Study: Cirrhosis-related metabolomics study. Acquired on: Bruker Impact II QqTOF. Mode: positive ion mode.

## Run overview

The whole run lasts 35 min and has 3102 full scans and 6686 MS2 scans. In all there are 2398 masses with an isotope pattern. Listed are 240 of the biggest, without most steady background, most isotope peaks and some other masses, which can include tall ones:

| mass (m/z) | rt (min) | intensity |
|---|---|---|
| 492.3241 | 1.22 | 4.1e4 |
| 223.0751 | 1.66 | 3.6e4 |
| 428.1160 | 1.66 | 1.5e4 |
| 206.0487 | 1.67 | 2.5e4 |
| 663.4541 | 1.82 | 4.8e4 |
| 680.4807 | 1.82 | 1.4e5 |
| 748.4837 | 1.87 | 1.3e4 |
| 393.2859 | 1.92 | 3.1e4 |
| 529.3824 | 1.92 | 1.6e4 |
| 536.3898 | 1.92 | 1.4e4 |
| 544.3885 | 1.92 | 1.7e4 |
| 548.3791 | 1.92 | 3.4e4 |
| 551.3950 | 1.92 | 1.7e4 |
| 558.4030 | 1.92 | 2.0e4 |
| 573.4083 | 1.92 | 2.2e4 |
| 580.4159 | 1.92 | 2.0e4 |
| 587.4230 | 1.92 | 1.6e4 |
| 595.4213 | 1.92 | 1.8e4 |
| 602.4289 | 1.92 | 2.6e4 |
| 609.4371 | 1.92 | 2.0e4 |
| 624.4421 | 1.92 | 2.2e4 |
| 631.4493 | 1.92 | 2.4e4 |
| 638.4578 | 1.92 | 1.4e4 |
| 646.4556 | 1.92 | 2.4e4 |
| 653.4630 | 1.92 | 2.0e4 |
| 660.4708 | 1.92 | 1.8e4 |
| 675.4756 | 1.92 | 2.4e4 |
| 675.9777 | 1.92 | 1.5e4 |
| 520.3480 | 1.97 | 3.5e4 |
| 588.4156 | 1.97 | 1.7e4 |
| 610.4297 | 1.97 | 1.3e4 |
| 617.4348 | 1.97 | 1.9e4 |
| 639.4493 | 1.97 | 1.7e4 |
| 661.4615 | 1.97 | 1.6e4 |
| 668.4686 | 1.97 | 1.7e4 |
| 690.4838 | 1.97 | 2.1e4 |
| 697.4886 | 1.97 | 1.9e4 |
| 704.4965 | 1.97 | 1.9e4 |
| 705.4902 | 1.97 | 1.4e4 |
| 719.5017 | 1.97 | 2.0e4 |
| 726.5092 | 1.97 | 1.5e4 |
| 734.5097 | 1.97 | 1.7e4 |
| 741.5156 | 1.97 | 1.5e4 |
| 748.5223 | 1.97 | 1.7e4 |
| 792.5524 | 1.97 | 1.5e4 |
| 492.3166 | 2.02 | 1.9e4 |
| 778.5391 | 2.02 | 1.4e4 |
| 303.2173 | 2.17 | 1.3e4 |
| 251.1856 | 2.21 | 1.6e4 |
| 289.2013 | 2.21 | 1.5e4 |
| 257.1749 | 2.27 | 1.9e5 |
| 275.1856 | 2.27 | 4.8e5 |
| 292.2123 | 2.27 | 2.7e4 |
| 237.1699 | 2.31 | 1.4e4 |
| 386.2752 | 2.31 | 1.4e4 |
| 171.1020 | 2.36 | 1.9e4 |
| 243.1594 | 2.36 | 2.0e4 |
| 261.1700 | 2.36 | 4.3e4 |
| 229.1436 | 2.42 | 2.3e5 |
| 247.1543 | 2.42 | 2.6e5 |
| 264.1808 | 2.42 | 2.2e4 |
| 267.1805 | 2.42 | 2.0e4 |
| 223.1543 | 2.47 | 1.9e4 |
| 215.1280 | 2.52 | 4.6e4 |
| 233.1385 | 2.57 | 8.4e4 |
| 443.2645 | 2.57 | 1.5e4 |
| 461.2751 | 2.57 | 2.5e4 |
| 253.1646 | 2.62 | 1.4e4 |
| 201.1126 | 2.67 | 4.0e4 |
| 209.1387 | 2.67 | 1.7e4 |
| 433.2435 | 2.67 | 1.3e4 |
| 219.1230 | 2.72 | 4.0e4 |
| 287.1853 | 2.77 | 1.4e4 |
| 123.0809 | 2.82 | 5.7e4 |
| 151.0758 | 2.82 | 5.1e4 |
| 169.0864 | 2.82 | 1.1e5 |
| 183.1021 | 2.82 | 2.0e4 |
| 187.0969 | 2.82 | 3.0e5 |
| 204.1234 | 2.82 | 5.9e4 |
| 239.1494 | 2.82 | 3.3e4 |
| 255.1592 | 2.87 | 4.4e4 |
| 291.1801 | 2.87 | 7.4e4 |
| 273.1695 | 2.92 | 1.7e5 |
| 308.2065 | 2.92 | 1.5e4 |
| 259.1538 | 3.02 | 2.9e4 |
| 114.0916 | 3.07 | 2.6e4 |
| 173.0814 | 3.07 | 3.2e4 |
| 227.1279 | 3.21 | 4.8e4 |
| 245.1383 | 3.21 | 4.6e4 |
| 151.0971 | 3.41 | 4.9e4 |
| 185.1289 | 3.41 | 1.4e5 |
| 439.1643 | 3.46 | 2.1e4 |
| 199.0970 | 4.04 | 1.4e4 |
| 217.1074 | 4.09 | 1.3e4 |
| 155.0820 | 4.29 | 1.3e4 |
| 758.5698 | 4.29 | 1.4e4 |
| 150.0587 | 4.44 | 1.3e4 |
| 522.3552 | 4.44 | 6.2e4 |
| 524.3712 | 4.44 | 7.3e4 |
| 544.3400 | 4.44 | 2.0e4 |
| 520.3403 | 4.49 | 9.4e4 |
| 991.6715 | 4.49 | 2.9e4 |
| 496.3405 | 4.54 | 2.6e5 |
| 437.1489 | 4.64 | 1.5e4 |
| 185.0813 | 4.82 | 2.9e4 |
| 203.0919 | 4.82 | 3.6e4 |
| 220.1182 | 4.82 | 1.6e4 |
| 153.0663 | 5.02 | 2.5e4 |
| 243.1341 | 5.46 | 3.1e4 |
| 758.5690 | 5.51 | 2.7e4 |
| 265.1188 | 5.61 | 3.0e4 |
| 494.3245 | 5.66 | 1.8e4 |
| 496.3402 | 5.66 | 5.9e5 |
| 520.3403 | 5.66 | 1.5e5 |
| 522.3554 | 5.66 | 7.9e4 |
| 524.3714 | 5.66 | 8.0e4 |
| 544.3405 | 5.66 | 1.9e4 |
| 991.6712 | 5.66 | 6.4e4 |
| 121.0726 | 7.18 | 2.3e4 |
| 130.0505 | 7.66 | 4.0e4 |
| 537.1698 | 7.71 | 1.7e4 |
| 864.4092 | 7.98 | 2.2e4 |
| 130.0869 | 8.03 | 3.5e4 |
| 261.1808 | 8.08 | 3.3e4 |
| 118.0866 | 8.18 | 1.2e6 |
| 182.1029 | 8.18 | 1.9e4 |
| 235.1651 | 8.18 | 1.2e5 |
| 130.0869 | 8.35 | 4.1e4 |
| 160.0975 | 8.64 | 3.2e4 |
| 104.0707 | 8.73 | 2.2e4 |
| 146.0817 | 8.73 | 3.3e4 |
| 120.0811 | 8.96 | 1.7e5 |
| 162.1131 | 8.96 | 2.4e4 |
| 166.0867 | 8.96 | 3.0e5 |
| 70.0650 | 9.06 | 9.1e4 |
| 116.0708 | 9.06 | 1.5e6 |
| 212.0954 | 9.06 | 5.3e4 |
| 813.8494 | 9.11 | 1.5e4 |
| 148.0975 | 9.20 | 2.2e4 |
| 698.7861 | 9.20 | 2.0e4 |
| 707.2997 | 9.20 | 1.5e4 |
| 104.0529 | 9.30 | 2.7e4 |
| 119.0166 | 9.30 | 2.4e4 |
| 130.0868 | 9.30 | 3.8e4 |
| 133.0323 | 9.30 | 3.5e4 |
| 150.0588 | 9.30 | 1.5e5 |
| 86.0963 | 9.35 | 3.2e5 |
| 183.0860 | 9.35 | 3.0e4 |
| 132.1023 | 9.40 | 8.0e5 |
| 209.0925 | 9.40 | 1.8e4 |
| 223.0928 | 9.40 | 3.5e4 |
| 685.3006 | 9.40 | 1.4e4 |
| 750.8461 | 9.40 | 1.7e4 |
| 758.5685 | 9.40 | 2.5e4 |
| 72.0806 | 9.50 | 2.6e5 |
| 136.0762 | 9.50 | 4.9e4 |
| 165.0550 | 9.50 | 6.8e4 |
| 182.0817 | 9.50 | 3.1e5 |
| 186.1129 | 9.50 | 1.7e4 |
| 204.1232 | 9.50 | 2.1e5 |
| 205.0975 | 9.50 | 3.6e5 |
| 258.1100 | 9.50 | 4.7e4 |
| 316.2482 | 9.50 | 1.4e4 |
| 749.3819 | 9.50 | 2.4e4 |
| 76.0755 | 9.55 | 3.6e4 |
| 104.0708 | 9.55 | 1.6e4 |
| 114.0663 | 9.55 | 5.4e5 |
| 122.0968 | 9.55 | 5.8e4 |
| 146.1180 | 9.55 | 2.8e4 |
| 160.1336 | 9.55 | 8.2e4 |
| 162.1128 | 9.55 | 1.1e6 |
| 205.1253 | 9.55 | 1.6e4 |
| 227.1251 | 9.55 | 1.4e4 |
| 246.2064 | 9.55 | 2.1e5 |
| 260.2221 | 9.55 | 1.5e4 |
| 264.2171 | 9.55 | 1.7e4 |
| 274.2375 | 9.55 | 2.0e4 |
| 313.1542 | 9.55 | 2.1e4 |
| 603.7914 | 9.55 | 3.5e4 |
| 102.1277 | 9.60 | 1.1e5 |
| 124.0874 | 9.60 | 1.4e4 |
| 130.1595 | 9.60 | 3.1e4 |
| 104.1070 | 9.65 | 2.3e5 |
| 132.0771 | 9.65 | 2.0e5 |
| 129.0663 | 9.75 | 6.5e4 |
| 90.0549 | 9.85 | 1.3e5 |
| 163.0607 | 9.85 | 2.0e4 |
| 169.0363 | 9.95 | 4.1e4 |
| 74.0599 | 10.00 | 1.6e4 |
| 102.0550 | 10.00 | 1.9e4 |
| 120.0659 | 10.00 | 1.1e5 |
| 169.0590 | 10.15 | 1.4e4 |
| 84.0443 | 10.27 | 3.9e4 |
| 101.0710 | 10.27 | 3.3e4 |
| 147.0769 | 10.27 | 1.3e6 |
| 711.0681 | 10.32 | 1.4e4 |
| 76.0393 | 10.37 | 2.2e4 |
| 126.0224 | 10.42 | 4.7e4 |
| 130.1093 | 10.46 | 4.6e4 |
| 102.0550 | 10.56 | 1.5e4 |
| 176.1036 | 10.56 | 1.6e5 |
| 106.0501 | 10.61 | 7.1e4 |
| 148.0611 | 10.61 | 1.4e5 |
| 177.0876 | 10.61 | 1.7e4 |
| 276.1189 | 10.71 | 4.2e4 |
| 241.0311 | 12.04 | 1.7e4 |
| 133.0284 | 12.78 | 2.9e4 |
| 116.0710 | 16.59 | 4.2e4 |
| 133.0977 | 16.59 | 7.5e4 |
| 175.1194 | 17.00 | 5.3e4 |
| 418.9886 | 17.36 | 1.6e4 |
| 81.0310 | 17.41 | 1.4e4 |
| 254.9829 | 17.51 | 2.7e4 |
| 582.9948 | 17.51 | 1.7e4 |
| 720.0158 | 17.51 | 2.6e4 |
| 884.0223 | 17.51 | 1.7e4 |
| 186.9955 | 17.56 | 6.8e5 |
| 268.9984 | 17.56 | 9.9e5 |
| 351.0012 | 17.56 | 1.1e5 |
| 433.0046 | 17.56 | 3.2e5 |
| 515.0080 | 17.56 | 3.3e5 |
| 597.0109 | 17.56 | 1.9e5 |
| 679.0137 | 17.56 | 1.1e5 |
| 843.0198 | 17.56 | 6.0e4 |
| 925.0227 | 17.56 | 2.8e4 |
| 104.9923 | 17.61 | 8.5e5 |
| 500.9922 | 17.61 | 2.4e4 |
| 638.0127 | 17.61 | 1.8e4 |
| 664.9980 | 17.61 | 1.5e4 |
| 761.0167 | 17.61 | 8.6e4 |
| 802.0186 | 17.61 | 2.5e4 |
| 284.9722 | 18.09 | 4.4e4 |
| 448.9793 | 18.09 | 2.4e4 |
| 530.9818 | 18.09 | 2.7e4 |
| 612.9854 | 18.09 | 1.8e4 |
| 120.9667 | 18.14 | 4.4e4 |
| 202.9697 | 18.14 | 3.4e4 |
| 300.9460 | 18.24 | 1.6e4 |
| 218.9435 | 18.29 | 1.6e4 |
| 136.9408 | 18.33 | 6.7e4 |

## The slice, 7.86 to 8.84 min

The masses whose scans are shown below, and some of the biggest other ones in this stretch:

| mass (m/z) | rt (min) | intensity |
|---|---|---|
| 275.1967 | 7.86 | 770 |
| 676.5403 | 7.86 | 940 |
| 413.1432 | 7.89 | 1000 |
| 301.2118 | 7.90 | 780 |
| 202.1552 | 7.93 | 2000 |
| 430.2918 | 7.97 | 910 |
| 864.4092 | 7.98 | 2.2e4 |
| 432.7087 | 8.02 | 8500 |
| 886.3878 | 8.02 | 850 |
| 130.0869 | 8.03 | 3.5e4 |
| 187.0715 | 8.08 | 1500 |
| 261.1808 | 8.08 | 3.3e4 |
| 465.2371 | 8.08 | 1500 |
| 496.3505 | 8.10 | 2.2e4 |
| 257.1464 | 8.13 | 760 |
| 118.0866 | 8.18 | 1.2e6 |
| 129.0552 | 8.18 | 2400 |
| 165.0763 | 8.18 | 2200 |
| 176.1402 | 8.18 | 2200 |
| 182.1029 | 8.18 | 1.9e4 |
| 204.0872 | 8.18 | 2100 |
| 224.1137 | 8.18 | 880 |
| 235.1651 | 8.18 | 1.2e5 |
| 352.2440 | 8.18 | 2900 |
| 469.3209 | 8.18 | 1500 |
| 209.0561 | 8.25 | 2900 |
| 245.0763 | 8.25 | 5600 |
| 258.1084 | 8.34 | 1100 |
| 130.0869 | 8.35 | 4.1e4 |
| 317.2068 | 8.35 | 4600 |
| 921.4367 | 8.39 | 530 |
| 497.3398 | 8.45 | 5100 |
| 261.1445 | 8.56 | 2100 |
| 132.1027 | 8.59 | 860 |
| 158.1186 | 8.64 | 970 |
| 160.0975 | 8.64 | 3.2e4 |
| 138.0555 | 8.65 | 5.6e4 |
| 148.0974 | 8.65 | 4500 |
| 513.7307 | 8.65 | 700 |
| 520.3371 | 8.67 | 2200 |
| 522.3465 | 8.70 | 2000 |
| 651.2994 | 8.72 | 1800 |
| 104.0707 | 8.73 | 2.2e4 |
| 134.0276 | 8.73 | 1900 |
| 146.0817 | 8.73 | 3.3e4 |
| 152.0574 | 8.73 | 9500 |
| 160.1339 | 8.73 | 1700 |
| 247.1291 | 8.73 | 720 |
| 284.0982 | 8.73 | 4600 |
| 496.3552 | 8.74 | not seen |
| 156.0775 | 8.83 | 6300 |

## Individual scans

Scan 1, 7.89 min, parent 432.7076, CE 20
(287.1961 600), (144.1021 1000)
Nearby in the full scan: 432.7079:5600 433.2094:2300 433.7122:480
Reads as multiply charged ion. Another ion of the same compound would help confirm this.

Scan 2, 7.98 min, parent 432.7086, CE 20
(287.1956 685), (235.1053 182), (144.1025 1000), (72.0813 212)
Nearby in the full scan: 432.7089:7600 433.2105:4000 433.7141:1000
Reads as multiply charged ion. Another ion of the same compound would help confirm this.

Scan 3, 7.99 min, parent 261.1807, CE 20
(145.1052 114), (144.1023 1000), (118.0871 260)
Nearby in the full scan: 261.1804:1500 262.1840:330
Composition C12H25N2O4+; not identified further.
Peak assignments:
144.1023: C7H14NO2+
118.0871: C5H12NO2+

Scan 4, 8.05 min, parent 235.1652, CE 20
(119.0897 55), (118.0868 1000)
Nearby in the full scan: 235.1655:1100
Composition C10H23N2O4+; not identified further. Likely class: Carboxylic acids and derivatives.
Peak assignments:
118.0868: C5H12NO2+

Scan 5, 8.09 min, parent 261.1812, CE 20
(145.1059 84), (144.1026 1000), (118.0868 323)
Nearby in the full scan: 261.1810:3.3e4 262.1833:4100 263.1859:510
Composition C12H25N2O4+; not identified further.
Peak assignments:
144.1026: C7H14NO2+
118.0868: C5H12NO2+

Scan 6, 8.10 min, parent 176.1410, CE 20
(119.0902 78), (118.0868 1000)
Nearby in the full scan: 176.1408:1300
Composition C7H18N3O2+; not identified further. A better scan would help confirm this.
Peak assignments:
118.0868: C5H12NO2+ (loss of C2H6N2)
Possible structures for C7H17N3O2 [M+H]+ (probability):
0.10 3-[bis(2-hydroxyethyl)amino]propanimidamide, N=C(N)CCN(CCO)CCO
0.90 something else

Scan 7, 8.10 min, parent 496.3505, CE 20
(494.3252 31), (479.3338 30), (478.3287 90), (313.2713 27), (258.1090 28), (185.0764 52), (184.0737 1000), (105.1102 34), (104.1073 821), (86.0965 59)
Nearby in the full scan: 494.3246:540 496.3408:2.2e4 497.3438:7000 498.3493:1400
Low-mass fragments fit 104.1073 C5H14NO+, 86.0965 C5H12N+. Often a marker: 104.1073 (choline); isomers are possible.

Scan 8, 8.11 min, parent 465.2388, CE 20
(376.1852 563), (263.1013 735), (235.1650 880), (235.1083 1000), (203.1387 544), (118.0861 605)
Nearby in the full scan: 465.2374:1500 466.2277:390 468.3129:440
Tentative composition C22H33N4O7+. A better scan would help confirm this.
Peak assignments:
376.1852: C19H26N3O5+ (loss of C3H7NO2)
235.1650: C10H23N2O4+
235.1083: C12H15N2O3+
203.1387: C9H19N2O3+
118.0861: C5H12NO2+

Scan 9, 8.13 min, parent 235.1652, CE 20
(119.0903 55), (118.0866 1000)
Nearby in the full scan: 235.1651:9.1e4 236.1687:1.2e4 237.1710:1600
Composition C10H23N2O4+; not identified further. Likely class: Carboxylic acids and derivatives.
Peak assignments:
118.0866: C5H12NO2+

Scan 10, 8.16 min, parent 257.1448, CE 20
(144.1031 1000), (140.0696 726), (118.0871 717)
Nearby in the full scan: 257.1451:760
Elutes with scan 4, and together they fit one molecule, C10H22N2O4, as [M+H]+ there and [M+Na]+ here. The ion is then C10H22N2NaO4+.
Peak assignments:
144.1031: C7H14NO2+
118.0871: C5H12NO2+

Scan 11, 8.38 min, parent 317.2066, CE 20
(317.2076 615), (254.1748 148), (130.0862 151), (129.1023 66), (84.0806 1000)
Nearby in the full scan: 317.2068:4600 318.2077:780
C15H29N2O5+; most likely C15H28N2O5 as [M+H]+. No structure assigned. Likely class: Carboxylic acids and derivatives.
Peak assignments:
317.2076: precursor
254.1748: C14H24NO3+ (loss of CH5NO2)
130.0862: C6H12NO2+
129.1023: C6H13N2O+
84.0806: C5H10N+
Possible structures for C15H28N2O5 [M+H]+ (probability):
0.34 9-[[(5S)-5-amino-5-carboxypentyl]amino]-9-oxononanoic acid, NC(CCCCNC(=O)CCCCCCCC(=O)O)C(=O)O
0.13 9-[[(1S)-5-amino-1-carboxypentyl]amino]-9-oxononanoic acid, NCCCCC(NC(=O)CCCCCCCC(=O)O)C(=O)O (in silico)
0.53 something else

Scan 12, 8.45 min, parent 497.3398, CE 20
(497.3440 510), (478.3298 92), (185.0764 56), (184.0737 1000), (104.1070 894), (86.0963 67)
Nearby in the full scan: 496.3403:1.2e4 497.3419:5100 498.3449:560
Tentative composition C24H51NO7P+. What was isolated is the M+1 isotope of that ion.

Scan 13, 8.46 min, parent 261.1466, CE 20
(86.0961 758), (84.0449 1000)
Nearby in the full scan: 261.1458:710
C11H21N2O5+; most likely C11H20N2O5 as [M+H]+. No structure assigned. Likely class: Carboxylic acids and derivatives. A better scan would help confirm this.
Peak assignments:
86.0961: C5H12N+
84.0449: C4H6NO+
Possible structures for C11H20N2O5 [M+H]+ (probability):
0.10 gamma-Glutamylleucine, CC(C)CC(NC(=O)CCC(N)C(=O)O)C(=O)O
0.04 gamma-Glu-Ile, CCC(C)C(NC(=O)CCC(N)C(=O)O)C(=O)O
0.86 something else

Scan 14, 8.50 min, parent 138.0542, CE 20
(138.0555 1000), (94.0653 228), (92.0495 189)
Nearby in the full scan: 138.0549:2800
Composition C7H8NO2+; not identified further. A better scan would help confirm this.
Peak assignments:
138.0555: precursor
94.0653: C6H8N+ (loss of CO2)
92.0495: C6H6N+ (loss of CH2O2)

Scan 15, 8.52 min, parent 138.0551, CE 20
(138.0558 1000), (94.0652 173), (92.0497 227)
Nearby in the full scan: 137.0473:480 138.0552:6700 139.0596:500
Composition C7H8NO2+; not identified further.
Peak assignments:
138.0558: precursor
94.0652: C6H8N+ (loss of CO2)
92.0497: C6H6N+ (loss of CH2O2)

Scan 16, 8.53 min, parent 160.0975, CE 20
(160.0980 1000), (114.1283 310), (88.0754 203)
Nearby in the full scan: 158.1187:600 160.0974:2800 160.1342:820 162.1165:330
Composition C7H14NO3+; not identified further. A better scan would help confirm this.

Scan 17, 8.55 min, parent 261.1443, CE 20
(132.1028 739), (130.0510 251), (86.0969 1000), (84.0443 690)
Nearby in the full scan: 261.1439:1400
[M+H]+ of C11H20N2O5; a weak lead is gamma-Glutamylleucine, CC(C)CC(NC(=O)CCC(N)C(=O)O)C(=O)O or something close to it. Likely class: Carboxylic acids and derivatives.
Peak assignments:
132.1028: C6H14NO2+
130.0510: C5H8NO3+
86.0969: C5H12N+
84.0443: C4H6NO+

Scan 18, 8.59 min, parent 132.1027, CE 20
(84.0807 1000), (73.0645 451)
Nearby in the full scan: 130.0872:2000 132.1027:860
Tentative composition C6H14NO2+.
Peak assignments:
84.0807: C5H10N+ (loss of CH4O2)
73.0645: C4H9O+ (loss of C2H5NO)

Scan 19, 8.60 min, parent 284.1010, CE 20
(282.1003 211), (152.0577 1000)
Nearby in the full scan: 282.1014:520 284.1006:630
[M+H]+ of C10H13N5O5; a weak lead is Guanosine, Nc1nc2c(ncn2C2OC(CO)C(O)C2O)c(=O)[nH]1 or something close to it. Likely class: Purine nucleosides. A better scan would help confirm this.
Peak assignments:
152.0577: C5H6N5O+
Possible structures for C10H13N5O5 [M+H]+ (probability):
0.12 Guanosine, Nc1nc2c(ncn2C2OC(CO)C(O)C2O)c(=O)[nH]1
0.05 Crotonoside, Nc1nc(O)nc2c1ncn2C1OC(CO)C(O)C1O
0.83 something else

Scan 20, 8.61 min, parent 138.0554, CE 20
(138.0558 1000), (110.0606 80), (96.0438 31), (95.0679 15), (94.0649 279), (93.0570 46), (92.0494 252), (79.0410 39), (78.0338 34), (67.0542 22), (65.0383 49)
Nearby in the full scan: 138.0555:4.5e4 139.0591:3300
Composition C7H8NO2+; not identified further. Likely class: Pyridines and derivatives.
Peak assignments:
138.0558: precursor
110.0606: C6H8NO+ (loss of CO)
96.0438: C5H6NO+ (loss of C2H2O)
94.0649: C6H8N+ (loss of CO2)
92.0494: C6H6N+ (loss of CH2O2)
78.0338: C5H4N+ (loss of C2H4O2)
67.0542: C5H7+ (loss of C2HNO2)
65.0383: C5H5+ (loss of C2H3NO2)

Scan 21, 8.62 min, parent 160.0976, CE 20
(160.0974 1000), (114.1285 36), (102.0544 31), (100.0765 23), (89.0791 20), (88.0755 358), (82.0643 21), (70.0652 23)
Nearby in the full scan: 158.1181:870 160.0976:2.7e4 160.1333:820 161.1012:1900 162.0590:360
C7H14NO3+; most likely C7H13NO3 as [M+H]+. No structure assigned.
Peak assignments:
160.0974: precursor
102.0544: C4H8NO2+ (loss of C3H6O)
100.0765: C5H10NO+ (loss of C2H4O2)
88.0755: C4H10NO+ (loss of C3H4O2)
82.0643: C5H8N+ (loss of C2H6O3)
70.0652: C4H8N+ (loss of C3H6O3)

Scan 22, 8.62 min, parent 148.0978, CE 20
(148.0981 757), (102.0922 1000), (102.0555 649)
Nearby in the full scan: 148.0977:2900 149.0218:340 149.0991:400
Composition C6H14NO3+; not identified further. Likely class: Carboxylic acids and derivatives. A better scan would help confirm this.
Peak assignments:
148.0981: precursor
102.0922: C5H12NO+ (loss of CH2O2)
102.0555: C4H8NO2+ (loss of C2H6O)

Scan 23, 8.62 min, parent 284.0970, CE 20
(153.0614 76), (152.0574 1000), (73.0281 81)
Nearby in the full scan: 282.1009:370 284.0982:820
[M+H]+ of C10H13N5O5; a weak lead is Guanosine, Nc1nc2c(ncn2C2OC(CO)C(O)C2O)c(=O)[nH]1 or something close to it. Likely class: Purine nucleosides.
Peak assignments:
152.0574: C5H6N5O+
73.0281: C3H5O2+
Possible structures for C10H13N5O5 [M+H]+ (probability):
0.13 Guanosine, Nc1nc2c(ncn2C2OC(CO)C(O)C2O)c(=O)[nH]1
0.05 Crotonoside, Nc1nc(O)nc2c1ncn2C1OC(CO)C(O)C1O
0.82 something else

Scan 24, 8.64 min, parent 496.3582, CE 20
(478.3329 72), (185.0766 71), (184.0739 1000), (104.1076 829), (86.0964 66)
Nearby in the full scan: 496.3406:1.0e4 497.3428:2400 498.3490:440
Low-mass fragments fit 104.1076 C5H14NO+, 86.0964 C5H12N+. Often a marker: 104.1076 (choline); isomers are possible.

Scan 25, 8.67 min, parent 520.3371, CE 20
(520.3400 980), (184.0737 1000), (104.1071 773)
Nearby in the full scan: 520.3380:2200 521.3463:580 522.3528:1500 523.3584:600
A weak lead: LPC 18:2, C26H50NO7P, [M+H]+.
Peak assignments:
520.3400: precursor
184.0737: C5H15NO4P+
104.1071: C5H14NO+

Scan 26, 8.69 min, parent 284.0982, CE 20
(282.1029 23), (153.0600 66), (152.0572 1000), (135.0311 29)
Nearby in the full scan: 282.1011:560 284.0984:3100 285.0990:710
[M+H]+ of C10H13N5O5; a weak lead is Guanosine, Nc1nc2c(ncn2C2OC(CO)C(O)C2O)c(=O)[nH]1 or something close to it. Likely class: Purine nucleosides.
Peak assignments:
152.0572: C5H6N5O+
Possible structures for C10H13N5O5 [M+H]+ (probability):
0.13 Guanosine, Nc1nc2c(ncn2C2OC(CO)C(O)C2O)c(=O)[nH]1
0.05 Crotonoside, Nc1nc(O)nc2c1ncn2C1OC(CO)C(O)C1O
0.82 something else

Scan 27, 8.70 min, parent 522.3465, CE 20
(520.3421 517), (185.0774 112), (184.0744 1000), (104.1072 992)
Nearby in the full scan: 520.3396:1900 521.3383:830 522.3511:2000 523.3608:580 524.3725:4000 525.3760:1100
A weak lead: LPC 18:2, C26H50NO7P, [M+H]+. What was isolated is the M+2 isotope of that ion.

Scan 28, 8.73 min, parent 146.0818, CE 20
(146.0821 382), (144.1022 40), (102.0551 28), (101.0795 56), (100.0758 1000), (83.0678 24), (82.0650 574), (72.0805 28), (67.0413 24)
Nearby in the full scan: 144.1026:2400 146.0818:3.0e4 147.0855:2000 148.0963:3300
C6H12NO3+; most likely C6H11NO3 as [M+H]+. No structure assigned. Likely class: Carboxylic acids and derivatives.
Peak assignments:
146.0821: precursor
100.0758: C5H10NO+ (loss of CH2O2)
82.0650: C5H8N+ (loss of CH2O2 + H2O)
Possible structures for C6H11NO3 [M+H]+ (probability):
0.30 CN1CC(O)CC1C(=O)O
0.09 O=C(O)C1CCC(O)CN1
0.61 something else

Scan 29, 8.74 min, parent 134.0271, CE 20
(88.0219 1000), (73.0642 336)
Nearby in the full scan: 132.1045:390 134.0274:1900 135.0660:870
Tentative composition C4H8NO2S+.
Peak assignments:
88.0219: C3H6NS+ (loss of CH2O2)
Possible structures for C4H7NO2S [M+H]+ (probability):
0.11 Thiazolidine-4-carboxylic acid, O=C(O)C1CSCN1
0.04 1,3-thiazolidine-2-carboxylic acid, O=C(O)C1NCCS1
0.85 something else

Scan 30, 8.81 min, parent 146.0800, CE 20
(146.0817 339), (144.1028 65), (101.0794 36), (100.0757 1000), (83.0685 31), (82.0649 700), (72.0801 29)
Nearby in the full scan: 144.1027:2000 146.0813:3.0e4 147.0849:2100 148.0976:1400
C6H12NO3+; most likely C6H11NO3 as [M+H]+. No structure assigned. Likely class: Carboxylic acids and derivatives. A better scan would help confirm this.
Peak assignments:
146.0817: precursor
100.0757: C5H10NO+ (loss of CH2O2)
82.0649: C5H8N+ (loss of CH2O2 + H2O)
Possible structures for C6H11NO3 [M+H]+ (probability):
0.24 CN1CC(O)CC1C(=O)O
0.07 O=C(O)C1CCC(O)CN1
0.69 something else

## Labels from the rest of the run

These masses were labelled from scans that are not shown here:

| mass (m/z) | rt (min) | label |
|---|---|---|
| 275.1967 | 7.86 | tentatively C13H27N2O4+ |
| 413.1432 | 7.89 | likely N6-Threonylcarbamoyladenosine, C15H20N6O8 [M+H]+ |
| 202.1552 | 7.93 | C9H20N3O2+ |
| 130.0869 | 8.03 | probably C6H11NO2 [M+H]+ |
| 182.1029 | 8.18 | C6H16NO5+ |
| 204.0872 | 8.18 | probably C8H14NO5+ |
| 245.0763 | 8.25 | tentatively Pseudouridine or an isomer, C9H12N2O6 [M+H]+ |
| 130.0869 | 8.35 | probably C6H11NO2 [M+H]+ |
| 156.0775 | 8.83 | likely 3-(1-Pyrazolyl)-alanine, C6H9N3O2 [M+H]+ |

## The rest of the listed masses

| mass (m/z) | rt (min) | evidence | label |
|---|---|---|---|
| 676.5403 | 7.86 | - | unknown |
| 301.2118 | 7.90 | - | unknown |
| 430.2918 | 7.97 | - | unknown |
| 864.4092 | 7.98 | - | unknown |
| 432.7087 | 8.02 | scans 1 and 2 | probably a multiply charged ion |
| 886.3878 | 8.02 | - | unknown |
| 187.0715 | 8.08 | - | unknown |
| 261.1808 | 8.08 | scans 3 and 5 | C12H25N2O4+ |
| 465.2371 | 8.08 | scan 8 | tentatively C22H33N4O7+ |
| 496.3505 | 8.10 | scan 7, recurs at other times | unknown (perhaps background, or a peak's tail) |
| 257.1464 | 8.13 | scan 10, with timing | probably [M+Na]+ of the molecule that gives 235.1651 (C10H22N2O4) |
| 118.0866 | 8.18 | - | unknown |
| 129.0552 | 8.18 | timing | probably [M+H-2H2O]+ of the molecule that gives 182.1029 (C6H12O5) |
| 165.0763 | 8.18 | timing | probably [M+H]+ of the molecule that gives 182.1029 (C6H12O5) |
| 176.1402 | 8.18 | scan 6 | probably C7H18N3O2+ |
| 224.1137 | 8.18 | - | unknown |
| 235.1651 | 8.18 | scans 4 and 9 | C10H23N2O4+, which with 257.1464 and 469.3209 fits [M+H]+ of C10H22N2O4 |
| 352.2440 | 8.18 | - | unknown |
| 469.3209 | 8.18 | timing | probably [2M+H]+ of the molecule that gives 235.1651 (C10H22N2O4) |
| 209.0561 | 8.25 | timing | probably [M+H-2H2O]+ of the molecule that gives 245.0763 (tentatively Pseudouridine or an isomer) |
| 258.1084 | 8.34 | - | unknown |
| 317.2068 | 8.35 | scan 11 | probably C15H28N2O5 [M+H]+ |
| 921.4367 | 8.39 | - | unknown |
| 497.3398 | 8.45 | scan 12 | perhaps an isotope peak of C24H51NO7P+ |
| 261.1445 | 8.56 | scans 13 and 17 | tentatively gamma-Glutamylleucine or an isomer, C11H20N2O5 [M+H]+ |
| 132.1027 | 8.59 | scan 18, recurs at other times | tentatively C6H14NO2+ (perhaps background, or a peak's tail) |
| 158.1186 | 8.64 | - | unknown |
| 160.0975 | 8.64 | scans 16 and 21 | probably C7H13NO3 [M+H]+ |
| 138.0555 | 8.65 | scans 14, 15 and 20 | probably C7H8NO2+ |
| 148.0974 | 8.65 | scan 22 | probably C6H14NO3+ |
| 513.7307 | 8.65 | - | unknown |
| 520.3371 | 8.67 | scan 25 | tentatively LPC 18:2, C26H50NO7P [M+H]+ |
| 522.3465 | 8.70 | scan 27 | perhaps an isotope peak of C26H51NO7P+ |
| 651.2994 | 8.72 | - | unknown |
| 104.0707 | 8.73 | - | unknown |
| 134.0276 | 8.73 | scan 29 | tentatively C4H8NO2S+ |
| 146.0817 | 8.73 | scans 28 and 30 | probably C6H11NO3 [M+H]+ |
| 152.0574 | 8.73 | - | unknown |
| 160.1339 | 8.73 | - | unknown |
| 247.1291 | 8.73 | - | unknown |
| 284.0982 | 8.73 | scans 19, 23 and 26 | tentatively Guanosine or an isomer, C10H13N5O5 [M+H]+ |
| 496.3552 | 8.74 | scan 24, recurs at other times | unknown (perhaps background, or a peak's tail) |

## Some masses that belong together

- At 8.18 min, 3 masses probably come from one molecule, C10H22N2O4: 235.1651 [M+H]+, 257.1464 [M+Na]+ and 469.3209 [2M+H]+.
- At 8.18 min, 3 masses probably come from one molecule, C6H12O5: 182.1029 [M+NH4]+, 165.0763 [M+H]+ and 129.0552 [M+H-2H2O]+.
- At 8.25 min, 2 masses probably come from one molecule, tentatively Pseudouridine or an isomer (C9H12N2O6): 245.0763 [M+H]+ and 209.0561 [M+H-2H2O]+.